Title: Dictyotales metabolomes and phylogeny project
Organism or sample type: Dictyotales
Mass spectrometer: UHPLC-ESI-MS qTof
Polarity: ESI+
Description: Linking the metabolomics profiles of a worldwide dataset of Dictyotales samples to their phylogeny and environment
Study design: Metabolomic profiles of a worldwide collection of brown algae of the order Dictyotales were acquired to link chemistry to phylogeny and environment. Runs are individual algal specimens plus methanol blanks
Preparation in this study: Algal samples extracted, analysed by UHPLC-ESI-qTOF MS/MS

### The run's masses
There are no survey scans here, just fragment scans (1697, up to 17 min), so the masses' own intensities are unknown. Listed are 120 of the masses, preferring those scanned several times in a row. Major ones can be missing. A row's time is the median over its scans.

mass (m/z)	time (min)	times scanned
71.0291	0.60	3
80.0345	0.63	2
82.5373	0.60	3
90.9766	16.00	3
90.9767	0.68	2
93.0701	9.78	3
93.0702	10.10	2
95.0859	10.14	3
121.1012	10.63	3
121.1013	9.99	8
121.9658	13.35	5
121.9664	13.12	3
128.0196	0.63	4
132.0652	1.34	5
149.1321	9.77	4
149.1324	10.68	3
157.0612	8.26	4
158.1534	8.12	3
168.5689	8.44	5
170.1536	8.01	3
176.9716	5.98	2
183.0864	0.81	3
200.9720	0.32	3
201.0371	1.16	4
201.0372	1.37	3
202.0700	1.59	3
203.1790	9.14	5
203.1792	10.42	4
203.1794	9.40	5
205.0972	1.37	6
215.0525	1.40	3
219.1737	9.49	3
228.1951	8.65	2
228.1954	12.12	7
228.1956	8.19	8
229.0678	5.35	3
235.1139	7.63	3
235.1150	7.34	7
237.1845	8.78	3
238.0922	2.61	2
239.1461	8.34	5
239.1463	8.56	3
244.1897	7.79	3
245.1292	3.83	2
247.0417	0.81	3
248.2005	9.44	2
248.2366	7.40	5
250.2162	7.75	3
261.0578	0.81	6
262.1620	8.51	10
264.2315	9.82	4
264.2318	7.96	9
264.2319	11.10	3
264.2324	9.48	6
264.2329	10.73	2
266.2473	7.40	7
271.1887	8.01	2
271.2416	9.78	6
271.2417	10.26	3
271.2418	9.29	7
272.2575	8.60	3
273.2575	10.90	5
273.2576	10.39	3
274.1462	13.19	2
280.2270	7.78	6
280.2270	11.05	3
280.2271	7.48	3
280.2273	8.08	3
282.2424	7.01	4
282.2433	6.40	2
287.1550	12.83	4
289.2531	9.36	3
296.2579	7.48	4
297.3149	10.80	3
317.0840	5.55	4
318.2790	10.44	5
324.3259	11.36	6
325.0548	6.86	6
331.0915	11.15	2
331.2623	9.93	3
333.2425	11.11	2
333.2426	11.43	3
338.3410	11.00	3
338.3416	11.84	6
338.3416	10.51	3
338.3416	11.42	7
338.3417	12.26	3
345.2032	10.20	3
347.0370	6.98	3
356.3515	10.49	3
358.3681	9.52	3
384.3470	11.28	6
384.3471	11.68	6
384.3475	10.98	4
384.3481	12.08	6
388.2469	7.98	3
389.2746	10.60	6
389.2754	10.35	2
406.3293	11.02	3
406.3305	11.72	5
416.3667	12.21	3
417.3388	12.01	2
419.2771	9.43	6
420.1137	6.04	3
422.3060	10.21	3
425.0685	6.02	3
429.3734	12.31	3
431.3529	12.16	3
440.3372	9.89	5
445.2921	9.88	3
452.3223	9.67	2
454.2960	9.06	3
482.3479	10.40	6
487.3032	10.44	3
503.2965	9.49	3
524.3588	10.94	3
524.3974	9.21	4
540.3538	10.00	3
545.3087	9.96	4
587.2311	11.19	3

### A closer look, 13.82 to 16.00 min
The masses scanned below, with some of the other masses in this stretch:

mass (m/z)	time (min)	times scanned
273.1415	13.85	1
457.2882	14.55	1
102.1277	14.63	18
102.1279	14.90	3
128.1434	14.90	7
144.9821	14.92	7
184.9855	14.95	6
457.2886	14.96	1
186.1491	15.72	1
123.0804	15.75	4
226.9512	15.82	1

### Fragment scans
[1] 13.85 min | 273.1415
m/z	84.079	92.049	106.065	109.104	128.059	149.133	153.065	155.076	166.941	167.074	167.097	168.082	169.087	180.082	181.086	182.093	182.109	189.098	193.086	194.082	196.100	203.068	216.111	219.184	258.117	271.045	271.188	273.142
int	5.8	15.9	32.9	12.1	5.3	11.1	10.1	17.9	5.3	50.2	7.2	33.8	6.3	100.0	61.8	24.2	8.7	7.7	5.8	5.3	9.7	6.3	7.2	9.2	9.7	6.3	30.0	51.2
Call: Ion formula probably C16H21N2S+.

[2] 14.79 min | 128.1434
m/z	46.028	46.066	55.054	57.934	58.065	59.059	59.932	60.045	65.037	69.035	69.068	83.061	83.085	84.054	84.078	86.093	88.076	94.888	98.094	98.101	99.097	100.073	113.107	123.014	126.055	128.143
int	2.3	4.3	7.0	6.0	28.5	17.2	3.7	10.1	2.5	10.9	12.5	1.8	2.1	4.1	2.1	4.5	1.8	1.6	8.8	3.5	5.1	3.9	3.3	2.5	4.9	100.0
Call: The ion is C8H18N+. This scan alone may not settle the call.

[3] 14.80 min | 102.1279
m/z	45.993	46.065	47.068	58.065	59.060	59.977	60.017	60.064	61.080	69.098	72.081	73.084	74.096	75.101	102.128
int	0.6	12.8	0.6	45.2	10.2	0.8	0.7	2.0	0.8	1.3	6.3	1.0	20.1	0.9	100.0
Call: Likely Triethylamine, CCN(CC)CC (C6H15N, [M+H]+). Class: Organonitrogen compounds.
Candidates for C6H15N [M+H]+, with the chance of each:
  0.82 Triethylamine, CCN(CC)CC
  0.18 something else
Fragment ions:
  46.065 C2H8N+
  58.065 C3H8N+
  72.081 C4H10N+
  74.096 C4H12N+
  102.128 C6H16N+ precursor

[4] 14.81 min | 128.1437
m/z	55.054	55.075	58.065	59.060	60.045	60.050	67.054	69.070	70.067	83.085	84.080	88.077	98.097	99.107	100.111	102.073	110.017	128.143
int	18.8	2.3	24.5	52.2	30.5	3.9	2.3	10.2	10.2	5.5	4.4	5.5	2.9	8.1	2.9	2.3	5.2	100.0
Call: The ion is C8H18N+. This scan alone may not settle the call.

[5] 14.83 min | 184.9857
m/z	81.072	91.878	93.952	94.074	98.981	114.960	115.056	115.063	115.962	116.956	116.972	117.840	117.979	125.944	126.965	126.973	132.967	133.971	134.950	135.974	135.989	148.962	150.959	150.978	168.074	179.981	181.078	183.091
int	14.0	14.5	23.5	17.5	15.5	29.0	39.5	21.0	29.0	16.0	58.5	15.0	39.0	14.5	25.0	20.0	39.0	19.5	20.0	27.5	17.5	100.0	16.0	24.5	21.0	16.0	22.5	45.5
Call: Likely inorganic or metal-containing ion.

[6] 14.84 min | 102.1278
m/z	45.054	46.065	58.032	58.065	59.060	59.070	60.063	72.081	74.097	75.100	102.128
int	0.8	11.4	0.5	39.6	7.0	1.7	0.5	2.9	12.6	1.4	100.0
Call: Likely Triethylamine, CCN(CC)CC (C6H15N, [M+H]+). Class: Organonitrogen compounds.
Candidates for C6H15N [M+H]+, with the chance of each:
  0.82 Triethylamine, CCN(CC)CC
  0.18 something else
Fragment ions:
  46.065 C2H8N+
  58.065 C3H8N+
  72.081 C4H10N+
  74.097 C4H12N+
  102.128 C6H16N+ precursor

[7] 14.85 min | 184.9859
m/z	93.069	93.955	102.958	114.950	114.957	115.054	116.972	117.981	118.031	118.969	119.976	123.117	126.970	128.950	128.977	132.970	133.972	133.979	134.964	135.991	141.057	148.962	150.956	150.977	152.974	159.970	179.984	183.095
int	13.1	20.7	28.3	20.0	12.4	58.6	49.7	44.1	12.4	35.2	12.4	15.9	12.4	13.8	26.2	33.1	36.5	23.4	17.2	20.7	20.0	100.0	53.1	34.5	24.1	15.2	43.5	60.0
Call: Likely inorganic or metal-containing ion.

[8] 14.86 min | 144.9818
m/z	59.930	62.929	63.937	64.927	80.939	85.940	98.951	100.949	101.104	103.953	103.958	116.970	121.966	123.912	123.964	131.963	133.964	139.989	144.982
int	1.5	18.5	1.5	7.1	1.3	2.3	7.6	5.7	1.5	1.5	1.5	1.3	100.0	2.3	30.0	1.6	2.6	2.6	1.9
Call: Likely inorganic or metal-containing ion.

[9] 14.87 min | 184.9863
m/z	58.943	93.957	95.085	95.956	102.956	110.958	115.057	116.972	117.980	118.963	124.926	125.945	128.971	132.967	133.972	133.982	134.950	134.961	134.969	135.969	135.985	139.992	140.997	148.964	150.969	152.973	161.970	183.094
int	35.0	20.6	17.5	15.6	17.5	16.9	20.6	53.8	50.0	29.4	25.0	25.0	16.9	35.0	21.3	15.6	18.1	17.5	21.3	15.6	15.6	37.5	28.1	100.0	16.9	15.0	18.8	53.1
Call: Likely inorganic or metal-containing ion.

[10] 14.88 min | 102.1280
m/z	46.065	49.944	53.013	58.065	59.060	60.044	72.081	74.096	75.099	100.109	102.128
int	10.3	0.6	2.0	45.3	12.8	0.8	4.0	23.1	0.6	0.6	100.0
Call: Likely Triethylamine, CCN(CC)CC (C6H15N, [M+H]+). Class: Organonitrogen compounds.
Candidates for C6H15N [M+H]+, with the chance of each:
  0.82 Triethylamine, CCN(CC)CC
  0.18 something else
Fragment ions:
  46.065 C2H8N+
  58.065 C3H8N+
  72.081 C4H10N+
  74.096 C4H12N+
  102.128 C6H16N+ precursor

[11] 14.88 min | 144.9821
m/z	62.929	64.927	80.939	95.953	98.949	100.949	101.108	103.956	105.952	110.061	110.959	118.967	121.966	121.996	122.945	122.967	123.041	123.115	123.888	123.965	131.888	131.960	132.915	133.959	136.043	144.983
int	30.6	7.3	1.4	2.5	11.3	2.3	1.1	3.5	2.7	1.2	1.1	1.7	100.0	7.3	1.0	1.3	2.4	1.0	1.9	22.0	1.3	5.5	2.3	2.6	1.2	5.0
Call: Likely inorganic or metal-containing ion.

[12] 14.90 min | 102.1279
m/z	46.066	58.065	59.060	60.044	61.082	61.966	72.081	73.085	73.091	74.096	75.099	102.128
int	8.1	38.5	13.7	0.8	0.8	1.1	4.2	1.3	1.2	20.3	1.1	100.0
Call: Likely Triethylamine, CCN(CC)CC (C6H15N, [M+H]+). Class: Organonitrogen compounds.
Candidates for C6H15N [M+H]+, with the chance of each:
  0.82 Triethylamine, CCN(CC)CC
  0.18 something else
Fragment ions:
  46.066 C2H8N+
  58.065 C3H8N+
  72.081 C4H10N+
  74.096 C4H12N+
  102.128 C6H16N+ precursor

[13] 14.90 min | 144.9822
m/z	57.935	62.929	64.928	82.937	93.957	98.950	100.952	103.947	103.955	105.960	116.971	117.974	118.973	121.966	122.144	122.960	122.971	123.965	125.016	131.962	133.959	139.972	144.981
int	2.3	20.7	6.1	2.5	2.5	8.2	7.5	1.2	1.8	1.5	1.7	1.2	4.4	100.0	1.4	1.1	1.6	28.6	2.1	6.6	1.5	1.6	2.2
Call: Likely inorganic or metal-containing ion.

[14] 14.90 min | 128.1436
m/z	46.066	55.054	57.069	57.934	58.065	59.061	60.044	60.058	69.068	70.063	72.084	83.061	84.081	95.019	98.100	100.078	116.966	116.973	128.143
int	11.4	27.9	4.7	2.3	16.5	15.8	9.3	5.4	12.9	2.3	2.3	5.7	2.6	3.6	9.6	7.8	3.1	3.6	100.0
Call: The ion is C8H18N+. This scan alone may not settle the call.

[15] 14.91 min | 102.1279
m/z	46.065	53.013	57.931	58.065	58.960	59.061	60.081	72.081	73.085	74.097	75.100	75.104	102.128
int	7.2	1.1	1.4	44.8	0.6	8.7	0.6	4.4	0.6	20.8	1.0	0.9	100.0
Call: Likely Triethylamine, CCN(CC)CC (C6H15N, [M+H]+). Class: Organonitrogen compounds.
Candidates for C6H15N [M+H]+, with the chance of each:
  0.82 Triethylamine, CCN(CC)CC
  0.18 something else
Fragment ions:
  46.065 C2H8N+
  58.065 C3H8N+
  72.081 C4H10N+
  74.097 C4H12N+
  102.128 C6H16N+ precursor

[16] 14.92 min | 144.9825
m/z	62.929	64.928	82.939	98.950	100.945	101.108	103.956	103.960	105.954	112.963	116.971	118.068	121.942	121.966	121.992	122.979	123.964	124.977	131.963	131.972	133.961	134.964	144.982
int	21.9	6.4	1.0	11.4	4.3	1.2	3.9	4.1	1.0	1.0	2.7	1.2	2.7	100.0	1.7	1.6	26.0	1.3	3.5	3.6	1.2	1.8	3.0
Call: Likely inorganic or metal-containing ion.

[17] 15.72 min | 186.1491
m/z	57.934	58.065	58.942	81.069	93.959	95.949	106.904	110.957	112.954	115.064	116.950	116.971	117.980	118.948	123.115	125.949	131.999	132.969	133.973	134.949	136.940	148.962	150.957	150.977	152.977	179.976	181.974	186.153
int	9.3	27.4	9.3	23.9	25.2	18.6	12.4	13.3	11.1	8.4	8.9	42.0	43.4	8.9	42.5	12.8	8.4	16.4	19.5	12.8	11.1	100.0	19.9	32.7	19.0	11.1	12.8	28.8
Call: Ion formula probably C10H20NO2+. This scan alone may not settle the call. Much of the strong signal is not assigned to this ion.

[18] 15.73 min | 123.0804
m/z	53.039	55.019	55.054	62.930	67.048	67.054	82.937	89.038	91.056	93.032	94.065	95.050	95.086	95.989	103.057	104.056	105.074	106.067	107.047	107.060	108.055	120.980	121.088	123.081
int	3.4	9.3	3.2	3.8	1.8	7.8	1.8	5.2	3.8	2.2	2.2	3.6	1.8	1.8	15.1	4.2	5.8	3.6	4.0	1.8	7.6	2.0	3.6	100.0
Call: Ion formula probably C8H11O+.

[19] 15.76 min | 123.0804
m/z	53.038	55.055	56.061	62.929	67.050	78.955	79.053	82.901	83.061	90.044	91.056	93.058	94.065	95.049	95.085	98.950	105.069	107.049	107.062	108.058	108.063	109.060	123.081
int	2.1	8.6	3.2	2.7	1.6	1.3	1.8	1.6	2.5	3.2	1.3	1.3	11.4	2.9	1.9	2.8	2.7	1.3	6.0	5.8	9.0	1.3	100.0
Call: C8H11O+; most likely C8H10O as [M+H]+. No structure assigned.

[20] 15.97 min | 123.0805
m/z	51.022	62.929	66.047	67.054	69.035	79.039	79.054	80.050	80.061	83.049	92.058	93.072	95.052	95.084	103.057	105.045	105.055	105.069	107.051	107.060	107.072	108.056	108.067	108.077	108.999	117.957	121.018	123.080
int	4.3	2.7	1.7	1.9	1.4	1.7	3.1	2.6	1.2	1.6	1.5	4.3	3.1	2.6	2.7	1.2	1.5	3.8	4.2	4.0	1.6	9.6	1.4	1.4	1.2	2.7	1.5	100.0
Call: Ion formula probably C8H11O+.

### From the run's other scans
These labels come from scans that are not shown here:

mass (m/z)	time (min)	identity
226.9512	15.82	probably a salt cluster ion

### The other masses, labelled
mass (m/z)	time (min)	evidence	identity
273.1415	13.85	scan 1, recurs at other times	tentatively C16H21N2S+ (perhaps background, or a peak's tail)
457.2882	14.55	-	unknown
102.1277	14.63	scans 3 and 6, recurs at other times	likely Triethylamine, C6H15N [M+H]+, usually a lab contaminant (perhaps background, or a peak's tail)
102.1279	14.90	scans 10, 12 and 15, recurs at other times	likely Triethylamine, C6H15N [M+H]+, usually a lab contaminant (perhaps background, or a peak's tail)
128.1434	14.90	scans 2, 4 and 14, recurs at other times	probably C8H18N+ (perhaps background, or a peak's tail)
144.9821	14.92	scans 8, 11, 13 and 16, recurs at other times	probably an inorganic or metal-containing ion (perhaps background, or a peak's tail)
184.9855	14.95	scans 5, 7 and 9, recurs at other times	probably an inorganic or metal-containing ion (perhaps background, or a peak's tail)
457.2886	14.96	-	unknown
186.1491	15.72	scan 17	tentatively C10H20NO2+ (the spectrum may be mixed)
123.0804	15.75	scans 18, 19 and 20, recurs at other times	probably C8H10O [M+H]+ (perhaps background, or a peak's tail)